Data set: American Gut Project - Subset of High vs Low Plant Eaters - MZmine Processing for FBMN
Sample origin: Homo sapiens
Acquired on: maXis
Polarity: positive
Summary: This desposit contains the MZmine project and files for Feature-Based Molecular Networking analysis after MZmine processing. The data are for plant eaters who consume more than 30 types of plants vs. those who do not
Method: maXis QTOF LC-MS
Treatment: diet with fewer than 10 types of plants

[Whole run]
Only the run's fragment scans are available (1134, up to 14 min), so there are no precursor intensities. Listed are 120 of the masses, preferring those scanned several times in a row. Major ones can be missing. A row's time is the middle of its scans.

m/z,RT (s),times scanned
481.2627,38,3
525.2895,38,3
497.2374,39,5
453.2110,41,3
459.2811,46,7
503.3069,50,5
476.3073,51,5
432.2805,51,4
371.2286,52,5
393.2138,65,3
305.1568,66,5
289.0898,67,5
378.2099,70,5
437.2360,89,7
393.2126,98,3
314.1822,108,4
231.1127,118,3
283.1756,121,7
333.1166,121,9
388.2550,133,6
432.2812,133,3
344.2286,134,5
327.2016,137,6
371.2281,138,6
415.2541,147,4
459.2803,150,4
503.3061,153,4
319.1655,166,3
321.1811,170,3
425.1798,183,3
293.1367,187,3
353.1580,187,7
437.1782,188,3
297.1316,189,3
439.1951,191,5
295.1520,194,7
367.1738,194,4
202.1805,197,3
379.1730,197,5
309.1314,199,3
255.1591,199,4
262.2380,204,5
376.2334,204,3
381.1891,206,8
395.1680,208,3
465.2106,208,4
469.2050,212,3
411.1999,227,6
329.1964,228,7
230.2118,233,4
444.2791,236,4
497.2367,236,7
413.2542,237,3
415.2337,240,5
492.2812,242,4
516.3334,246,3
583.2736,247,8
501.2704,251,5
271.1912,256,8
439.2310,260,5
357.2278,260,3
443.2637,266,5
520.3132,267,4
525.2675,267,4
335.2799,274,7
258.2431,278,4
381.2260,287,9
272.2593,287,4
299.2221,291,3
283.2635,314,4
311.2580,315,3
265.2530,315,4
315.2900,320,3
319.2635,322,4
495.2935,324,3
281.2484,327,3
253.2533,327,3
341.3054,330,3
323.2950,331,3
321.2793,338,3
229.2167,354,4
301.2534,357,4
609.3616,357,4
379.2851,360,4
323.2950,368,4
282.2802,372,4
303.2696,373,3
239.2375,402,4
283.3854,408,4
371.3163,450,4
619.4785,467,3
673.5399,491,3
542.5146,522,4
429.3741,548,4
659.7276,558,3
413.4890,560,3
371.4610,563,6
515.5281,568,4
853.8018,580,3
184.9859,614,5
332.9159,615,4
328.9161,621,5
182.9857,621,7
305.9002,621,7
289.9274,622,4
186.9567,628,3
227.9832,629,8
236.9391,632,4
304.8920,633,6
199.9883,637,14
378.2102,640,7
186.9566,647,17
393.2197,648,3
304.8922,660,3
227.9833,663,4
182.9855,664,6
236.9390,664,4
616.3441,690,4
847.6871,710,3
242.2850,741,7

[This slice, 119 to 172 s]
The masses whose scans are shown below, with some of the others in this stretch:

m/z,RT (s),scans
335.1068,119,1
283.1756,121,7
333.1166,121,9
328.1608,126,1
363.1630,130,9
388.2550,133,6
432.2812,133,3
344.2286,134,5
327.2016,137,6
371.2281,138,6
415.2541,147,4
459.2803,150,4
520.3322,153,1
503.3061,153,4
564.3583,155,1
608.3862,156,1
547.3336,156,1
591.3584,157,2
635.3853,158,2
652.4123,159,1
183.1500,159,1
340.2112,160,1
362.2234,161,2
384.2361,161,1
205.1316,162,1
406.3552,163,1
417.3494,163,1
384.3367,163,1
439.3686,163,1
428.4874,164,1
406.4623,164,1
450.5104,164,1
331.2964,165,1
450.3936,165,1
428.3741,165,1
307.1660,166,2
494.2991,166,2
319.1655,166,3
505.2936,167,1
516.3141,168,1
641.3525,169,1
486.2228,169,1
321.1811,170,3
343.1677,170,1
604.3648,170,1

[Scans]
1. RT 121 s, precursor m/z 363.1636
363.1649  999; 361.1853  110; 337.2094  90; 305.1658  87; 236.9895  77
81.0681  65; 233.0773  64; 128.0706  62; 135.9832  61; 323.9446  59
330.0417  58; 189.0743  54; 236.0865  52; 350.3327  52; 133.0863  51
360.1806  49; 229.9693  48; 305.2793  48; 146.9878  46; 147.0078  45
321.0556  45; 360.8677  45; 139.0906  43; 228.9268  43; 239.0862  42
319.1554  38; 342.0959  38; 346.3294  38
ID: Low-mass fragments fit 133.0863 C6H13O3+, 128.0706 C6H10NO2+.

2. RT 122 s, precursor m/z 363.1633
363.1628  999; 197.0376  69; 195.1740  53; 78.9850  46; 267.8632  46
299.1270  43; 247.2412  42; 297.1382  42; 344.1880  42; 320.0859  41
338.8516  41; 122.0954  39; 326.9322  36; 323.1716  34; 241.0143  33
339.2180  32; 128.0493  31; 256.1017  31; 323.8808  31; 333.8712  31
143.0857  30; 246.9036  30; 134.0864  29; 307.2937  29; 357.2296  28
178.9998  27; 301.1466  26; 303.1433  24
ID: Losses from the precursor: C2H4O2 to 303.1433. Low-mass fragments fit 143.0857 C11H11+, 128.0493 C9H6N+, 122.0954 C8H12N+.

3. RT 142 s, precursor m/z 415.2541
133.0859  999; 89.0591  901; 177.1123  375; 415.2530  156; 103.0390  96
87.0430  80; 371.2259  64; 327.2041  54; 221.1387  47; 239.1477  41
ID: [M+H]+, C18H38O10, OCCOCCOCCOCCOCCOCCOCCOCCOCCO, Nonaethylene glycol [level 2]. Belongs to Organic oxygen compounds / Organooxygen compounds.
Peak assignments: 87.0430 = C4H7O2+; 89.0591 = C4H9O2+; 133.0859 = C6H13O3+; 177.1123 = C8H17O4+; 221.1387 = C10H21O5+; 239.1477 = C10H23O6+; 371.2259 = C16H35O9+ (loss of C2H4O); 415.2530 = C18H39O10+ precursor

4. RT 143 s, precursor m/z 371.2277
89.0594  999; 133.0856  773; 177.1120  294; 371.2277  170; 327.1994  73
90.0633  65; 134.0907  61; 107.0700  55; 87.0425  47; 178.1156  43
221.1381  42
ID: [M+H]+ of C16H34O9: Octaethylene glycol, OCCOCCOCCOCCOCCOCCOCCOCCO. Likely class: Organooxygen compounds.
Structure candidates for C16H34O9 [M+H]+, most likely first: Octaethylene glycol, OCCOCCOCCOCCOCCOCCOCCOCCO 92%; other 8%
Peak assignments: 89.0594 = C4H9O2+; 107.0700 = C4H11O3+; 133.0856 = C6H13O3+; 177.1120 = C8H17O4+; 221.1381 = C10H21O5+; 327.1994 = C14H31O8+ (loss of C2H4O); 371.2277 = C16H35O9+ precursor

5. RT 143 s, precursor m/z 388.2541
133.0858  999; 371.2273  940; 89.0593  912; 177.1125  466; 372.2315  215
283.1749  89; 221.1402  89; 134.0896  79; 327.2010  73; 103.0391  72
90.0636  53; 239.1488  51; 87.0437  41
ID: [M+NH4]+ of C16H34O9: Octaethylene glycol, OCCOCCOCCOCCOCCOCCOCCOCCO. Likely class: Organooxygen compounds.
Structure candidates for C16H34O9 [M+NH4]+, most likely first: Octaethylene glycol, OCCOCCOCCOCCOCCOCCOCCOCCO 90%; other 10%
Peak assignments: 87.0437 = C4H7O2+; 89.0593 = C4H9O2+; 103.0391 = C4H7O3+; 133.0858 = C6H13O3+; 177.1125 = C8H17O4+; 239.1488 = C10H23O6+; 283.1749 = C12H27O7+; 327.2010 = C14H31O8+ (loss of C2H7NO); 371.2273 = C16H35O9+ (loss of NH3)

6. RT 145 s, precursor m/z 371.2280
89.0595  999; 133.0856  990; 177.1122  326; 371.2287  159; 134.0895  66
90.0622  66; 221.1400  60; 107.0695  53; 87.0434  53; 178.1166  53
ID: The ion is C16H35O9+. Likely class: Organooxygen compounds.
Peak assignments: 87.0434 = C4H7O2+; 89.0595 = C4H9O2+; 107.0695 = C4H11O3+; 133.0856 = C6H13O3+; 177.1122 = C8H17O4+; 371.2287 = C16H35O9+ precursor

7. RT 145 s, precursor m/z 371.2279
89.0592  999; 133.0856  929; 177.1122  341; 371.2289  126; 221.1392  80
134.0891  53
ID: The ion is C16H35O9+. Likely class: Organooxygen compounds.
Peak assignments: 89.0592 = C4H9O2+; 133.0856 = C6H13O3+; 177.1122 = C8H17O4+; 221.1392 = C10H21O5+; 371.2289 = C16H35O9+ precursor

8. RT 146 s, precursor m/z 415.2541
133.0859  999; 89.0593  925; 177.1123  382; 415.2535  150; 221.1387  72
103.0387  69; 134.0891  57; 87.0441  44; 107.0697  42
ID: Neutral formula C18H38O10 ([M+H]+); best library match Nonaethylene glycol, SMILES O(CCO)CCOCCOCCOCCOCCOCCOCCOCCO. Belongs to Organooxygen compounds.
Peak assignments: 87.0441 = C4H7O2+; 89.0593 = C4H9O2+; 107.0697 = C4H11O3+; 133.0859 = C6H13O3+; 177.1123 = C8H17O4+; 221.1387 = C10H21O5+; 415.2535 = C18H39O10+ precursor

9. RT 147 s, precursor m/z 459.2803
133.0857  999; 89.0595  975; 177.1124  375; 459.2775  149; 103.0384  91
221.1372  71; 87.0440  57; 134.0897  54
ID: C20H42O11, [M+H]+: decaethylene glycol or an isomer (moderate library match). OCCOCCOCCOCCOCCOCCOCCOCCOCCOCCO. Compound class: Organooxygen compounds.
Peak assignments: 87.0440 = C4H7O2+; 89.0595 = C4H9O2+; 133.0857 = C6H13O3+; 177.1124 = C8H17O4+; 221.1372 = C10H21O5+; 459.2775 = C20H43O11+ precursor

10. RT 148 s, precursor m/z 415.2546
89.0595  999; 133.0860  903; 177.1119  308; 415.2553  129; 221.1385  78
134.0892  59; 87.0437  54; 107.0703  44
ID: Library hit: Nonaethylene glycol; C18H38O10; [M+H]+; OCCOCCOCCOCCOCCOCCOCCOCCOCCO. Class: Organooxygen compounds.
Peak assignments: 87.0437 = C4H7O2+; 89.0595 = C4H9O2+; 107.0703 = C4H11O3+; 133.0860 = C6H13O3+; 177.1119 = C8H17O4+; 221.1385 = C10H21O5+; 415.2553 = C18H39O10+ precursor

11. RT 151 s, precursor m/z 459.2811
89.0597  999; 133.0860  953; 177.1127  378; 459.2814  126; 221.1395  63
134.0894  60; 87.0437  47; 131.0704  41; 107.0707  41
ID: Tentative: decaethylene glycol (C20H42O11, [M+H]+), OCCOCCOCCOCCOCCOCCOCCOCCOCCOCCO, or a close isomer. Belongs to Organic oxygen compounds / Organooxygen compounds.
Peak assignments: 87.0437 = C4H7O2+; 89.0597 = C4H9O2+; 107.0707 = C4H11O3+; 131.0704 = C6H11O3+; 133.0860 = C6H13O3+; 177.1127 = C8H17O4+; 459.2814 = C20H43O11+ precursor

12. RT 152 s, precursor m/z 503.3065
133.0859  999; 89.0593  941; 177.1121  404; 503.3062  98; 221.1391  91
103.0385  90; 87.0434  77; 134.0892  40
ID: C22H46O12, seen as [M+H]+. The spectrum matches undecaethylene glycol, O(CCO)CCOCCOCCOCCOCCOCCOCCOCCOCCOCCO (MSI level 2). Class: Organooxygen compounds.
Peak assignments: 87.0434 = C4H7O2+; 89.0593 = C4H9O2+; 133.0859 = C6H13O3+; 177.1121 = C8H17O4+; 221.1391 = C10H21O5+; 503.3062 = C22H47O12+ precursor

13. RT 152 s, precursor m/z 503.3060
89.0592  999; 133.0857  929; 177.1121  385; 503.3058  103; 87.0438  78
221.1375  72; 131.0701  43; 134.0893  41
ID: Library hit: undecaethylene glycol; C22H46O12; [M+H]+; C(COCCOCCOCCOCCOCCOCCOCCO)OCCOCCOCCO. (Organooxygen compounds).
Peak assignments: 87.0438 = C4H7O2+; 89.0592 = C4H9O2+; 131.0701 = C6H11O3+; 133.0857 = C6H13O3+; 177.1121 = C8H17O4+; 221.1375 = C10H21O5+; 503.3058 = C22H47O12+ precursor

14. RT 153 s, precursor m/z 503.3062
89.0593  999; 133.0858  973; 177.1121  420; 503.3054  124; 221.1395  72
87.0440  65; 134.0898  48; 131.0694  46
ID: Putatively undecaethylene glycol (C22H46O12, [M+H]+): OCCOCCOCCOCCOCCOCCOCCOCCOCCOCCOCCO. Class: Organic oxygen compounds / Organooxygen compounds.
Peak assignments: 87.0440 = C4H7O2+; 89.0593 = C4H9O2+; 131.0694 = C6H11O3+; 133.0858 = C6H13O3+; 177.1121 = C8H17O4+; 503.3054 = C22H47O12+ precursor

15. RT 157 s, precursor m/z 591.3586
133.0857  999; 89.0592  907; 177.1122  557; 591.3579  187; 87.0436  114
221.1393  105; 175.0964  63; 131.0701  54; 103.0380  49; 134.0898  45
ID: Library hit: HO-PEG13-OH; C26H54O14; [M+H]+; OCCOCCOCCOCCOCCOCCOCCOCCOCCOCCOCCOCCOCCO.
Peak assignments: 87.0436 = C4H7O2+; 89.0592 = C4H9O2+; 131.0701 = C6H11O3+; 133.0857 = C6H13O3+; 175.0964 = C8H15O4+; 177.1122 = C8H17O4+; 221.1393 = C10H21O5+; 591.3579 = C26H55O14+ precursor

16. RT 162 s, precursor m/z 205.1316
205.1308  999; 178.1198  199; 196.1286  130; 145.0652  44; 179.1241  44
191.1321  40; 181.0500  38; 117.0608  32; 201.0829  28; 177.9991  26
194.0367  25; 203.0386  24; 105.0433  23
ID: The ion is C10H18N2NaO+. This scan alone may not settle the call.

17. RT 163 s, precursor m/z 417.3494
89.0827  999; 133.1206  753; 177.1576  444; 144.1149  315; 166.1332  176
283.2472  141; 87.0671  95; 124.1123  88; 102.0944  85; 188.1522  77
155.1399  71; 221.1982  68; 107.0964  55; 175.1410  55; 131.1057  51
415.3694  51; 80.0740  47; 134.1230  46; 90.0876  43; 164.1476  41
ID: Low-mass fragments fit 166.1332 C9H16N3+, 124.1123 C8H14N+.

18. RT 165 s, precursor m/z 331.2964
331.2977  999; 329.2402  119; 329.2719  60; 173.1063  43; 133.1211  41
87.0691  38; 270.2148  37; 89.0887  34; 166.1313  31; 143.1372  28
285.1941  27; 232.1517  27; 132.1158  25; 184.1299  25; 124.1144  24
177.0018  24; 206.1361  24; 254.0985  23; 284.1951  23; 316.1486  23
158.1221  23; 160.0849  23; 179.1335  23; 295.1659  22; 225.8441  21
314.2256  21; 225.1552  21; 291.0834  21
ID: Not annotated.

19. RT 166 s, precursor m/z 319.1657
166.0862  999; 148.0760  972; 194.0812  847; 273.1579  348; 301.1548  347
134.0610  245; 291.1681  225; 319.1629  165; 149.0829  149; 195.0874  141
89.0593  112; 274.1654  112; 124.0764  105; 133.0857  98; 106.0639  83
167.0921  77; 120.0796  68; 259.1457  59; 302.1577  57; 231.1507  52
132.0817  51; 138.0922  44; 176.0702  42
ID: C17H23N2O4+; most likely C17H22N2O4 as [M+H]+. No structure assigned.
Peak assignments: 120.0796 = C8H10N+; 124.0764 = C7H10NO+; 148.0760 = C9H10NO+; 149.0829 = C9H11NO+•; 166.0862 = C9H12NO2+; 176.0702 = C10H10NO2+; 194.0812 = C10H12NO3+; 273.1579 = C16H21N2O2+ (loss of CH2O2); 274.1654 = C16H22N2O2+•; 291.1681 = C16H23N2O3+ (loss of CO); 301.1548 = C17H21N2O3+ (loss of H2O); 319.1629 = C17H23N2O4+ precursor

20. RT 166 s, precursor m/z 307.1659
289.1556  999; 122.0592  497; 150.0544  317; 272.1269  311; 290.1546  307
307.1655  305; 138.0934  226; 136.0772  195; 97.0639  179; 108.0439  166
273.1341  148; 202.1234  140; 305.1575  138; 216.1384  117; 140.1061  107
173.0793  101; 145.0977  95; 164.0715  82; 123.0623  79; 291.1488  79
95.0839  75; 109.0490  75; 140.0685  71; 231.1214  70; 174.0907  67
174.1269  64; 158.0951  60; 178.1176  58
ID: The ion is C16H23N2O4+.
Peak assignments: 97.0639 = C6H9O+; 108.0439 = C6H6NO+; 122.0592 = C7H8NO+; 140.1061 = C8H14NO+; 145.0977 = C6H13N2O2+; 150.0544 = C8H8NO2+; 174.0907 = C11H12NO+; 174.1269 = C12H16N+; 202.1234 = C13H16NO+; 216.1384 = C14H18NO+ (loss of C2H5NO3); 272.1269 = C16H18NO3+ (loss of H2O + NH3); 273.1341 = C16H19NO3+•; 289.1556 = C16H21N2O3+ (loss of H2O); 307.1655 = C16H23N2O4+ precursor

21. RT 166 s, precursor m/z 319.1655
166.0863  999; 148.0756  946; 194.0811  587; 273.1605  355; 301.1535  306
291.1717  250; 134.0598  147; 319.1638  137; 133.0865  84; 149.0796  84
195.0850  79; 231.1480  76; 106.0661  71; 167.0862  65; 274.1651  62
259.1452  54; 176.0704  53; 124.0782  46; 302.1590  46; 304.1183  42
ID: The ion is C17H23N2O4+.
Peak assignments: 134.0598 = C8H8NO+; 148.0756 = C9H10NO+; 166.0863 = C9H12NO2+; 167.0862 = C13H11+; 176.0704 = C10H10NO2+; 194.0811 = C10H12NO3+; 231.1480 = C14H19N2O+ (loss of C3H4O3); 259.1452 = C15H19N2O2+ (loss of C2H4O2); 273.1605 = C16H21N2O2+ (loss of CH2O2); 301.1535 = C17H21N2O3+ (loss of H2O); 319.1638 = C17H23N2O4+ precursor

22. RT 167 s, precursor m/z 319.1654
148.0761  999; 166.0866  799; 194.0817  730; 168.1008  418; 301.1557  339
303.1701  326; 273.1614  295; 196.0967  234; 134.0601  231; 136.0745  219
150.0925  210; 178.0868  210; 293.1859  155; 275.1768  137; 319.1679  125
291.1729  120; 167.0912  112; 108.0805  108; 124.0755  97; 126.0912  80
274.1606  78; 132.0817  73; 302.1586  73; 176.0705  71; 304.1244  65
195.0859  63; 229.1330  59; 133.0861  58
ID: The ion is C17H23N2O4+.
Peak assignments: 108.0805 = C7H10N+; 124.0755 = C7H10NO+; 126.0912 = C7H12NO+; 134.0601 = C8H8NO+; 136.0745 = C8H10NO+; 148.0761 = C9H10NO+; 166.0866 = C9H12NO2+; 168.1008 = C9H14NO2+; 176.0705 = C10H10NO2+; 178.0868 = C10H12NO2+; 194.0817 = C10H12NO3+; 196.0967 = C10H14NO3+; 229.1330 = C14H17N2O+ (loss of C3H6O3); 301.1557 = C17H21N2O3+ (loss of H2O); 319.1679 = C17H23N2O4+ precursor

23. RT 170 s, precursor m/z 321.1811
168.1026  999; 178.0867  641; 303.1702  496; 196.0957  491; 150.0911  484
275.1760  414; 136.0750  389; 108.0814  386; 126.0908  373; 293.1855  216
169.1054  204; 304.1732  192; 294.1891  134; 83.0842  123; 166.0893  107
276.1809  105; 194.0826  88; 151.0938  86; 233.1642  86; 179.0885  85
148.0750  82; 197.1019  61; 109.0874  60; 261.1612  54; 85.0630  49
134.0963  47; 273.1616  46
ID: The ion is C17H25N2O4+.
Peak assignments: 108.0814 = C7H10N+; 126.0908 = C7H12NO+; 134.0963 = C9H12N+; 136.0750 = C8H10NO+; 148.0750 = C9H10NO+; 150.0911 = C9H12NO+; 168.1026 = C9H14NO2+; 178.0867 = C10H12NO2+; 196.0957 = C10H14NO3+; 233.1642 = C14H21N2O+ (loss of C3H4O3); 275.1760 = C16H23N2O2+ (loss of CH2O2); 293.1855 = C16H25N2O3+ (loss of CO); 303.1702 = C17H23N2O3+ (loss of H2O)

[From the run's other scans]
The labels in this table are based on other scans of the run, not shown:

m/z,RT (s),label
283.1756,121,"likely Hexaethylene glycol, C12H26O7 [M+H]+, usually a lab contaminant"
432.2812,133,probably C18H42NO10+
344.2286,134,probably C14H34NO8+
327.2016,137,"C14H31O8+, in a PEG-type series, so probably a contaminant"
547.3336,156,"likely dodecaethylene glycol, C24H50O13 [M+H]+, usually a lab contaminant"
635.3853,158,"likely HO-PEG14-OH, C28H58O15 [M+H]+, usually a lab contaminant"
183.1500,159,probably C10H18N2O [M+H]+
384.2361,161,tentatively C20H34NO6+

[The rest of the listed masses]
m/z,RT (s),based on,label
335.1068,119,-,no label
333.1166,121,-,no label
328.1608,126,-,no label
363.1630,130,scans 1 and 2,no label
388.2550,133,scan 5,"Octaethylene glycol, C16H34O9 [M+NH4]+, usually a lab contaminant"
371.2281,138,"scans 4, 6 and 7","Octaethylene glycol, C16H34O9 [M+H]+, usually a lab contaminant"
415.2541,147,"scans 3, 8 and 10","putatively Nonaethylene glycol, C18H38O10 [M+H]+, usually a lab contaminant"
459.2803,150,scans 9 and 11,"tentatively decaethylene glycol or an isomer, C20H42O11 [M+H]+, usually a lab contaminant"
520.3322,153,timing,"probably [M+NH4]+ of the molecule that gives 503.3061 (putatively undecaethylene glycol), usually a lab contaminant"
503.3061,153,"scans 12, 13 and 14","putatively undecaethylene glycol, C22H46O12 [M+H]+, usually a lab contaminant"
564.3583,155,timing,"probably [M+NH4]+ of the molecule that gives 547.3336 (likely dodecaethylene glycol), usually a lab contaminant"
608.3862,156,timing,"probably [M+NH4]+ of the molecule that gives 591.3584 (putatively HO-PEG13-OH), usually a lab contaminant"
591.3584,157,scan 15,"putatively HO-PEG13-OH, C26H54O14 [M+H]+, usually a lab contaminant"
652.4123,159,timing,"probably [M+NH4]+ of the molecule that gives 635.3853 (likely HO-PEG14-OH), usually a lab contaminant"
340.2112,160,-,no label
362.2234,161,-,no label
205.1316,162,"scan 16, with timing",probably [M+Na]+ of the molecule that gives 183.1500 (C10H18N2O)
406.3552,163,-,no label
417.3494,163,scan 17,no label
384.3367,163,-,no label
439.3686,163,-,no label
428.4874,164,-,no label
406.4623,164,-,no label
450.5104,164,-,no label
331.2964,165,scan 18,no label
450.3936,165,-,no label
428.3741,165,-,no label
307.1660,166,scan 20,C16H23N2O4+
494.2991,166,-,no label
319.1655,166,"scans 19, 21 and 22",probably C17H22N2O4 [M+H]+
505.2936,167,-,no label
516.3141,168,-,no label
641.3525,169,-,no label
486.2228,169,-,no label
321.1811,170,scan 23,C17H25N2O4+
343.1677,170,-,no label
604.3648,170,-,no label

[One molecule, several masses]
- At 153 s, 2 masses probably come from one molecule, putatively undecaethylene glycol (C22H46O12), usually a lab contaminant: 503.3061 [M+H]+ and 520.3322 [M+NH4]+.
- At 156 s, 2 masses probably come from one molecule, likely dodecaethylene glycol (C24H50O13), usually a lab contaminant: 547.3336 [M+H]+ and 564.3583 [M+NH4]+.
- At 157 s, 2 masses probably come from one molecule, putatively HO-PEG13-OH (C26H54O14), usually a lab contaminant: 591.3584 [M+H]+ and 608.3862 [M+NH4]+.
- At 158 s, 2 masses probably come from one molecule, likely HO-PEG14-OH (C28H58O15), usually a lab contaminant: 635.3853 [M+H]+ and 652.4123 [M+NH4]+.
- At 159 s, 2 masses probably come from one molecule, C10H18N2O: 183.1500 [M+H]+ and 205.1316 [M+Na]+.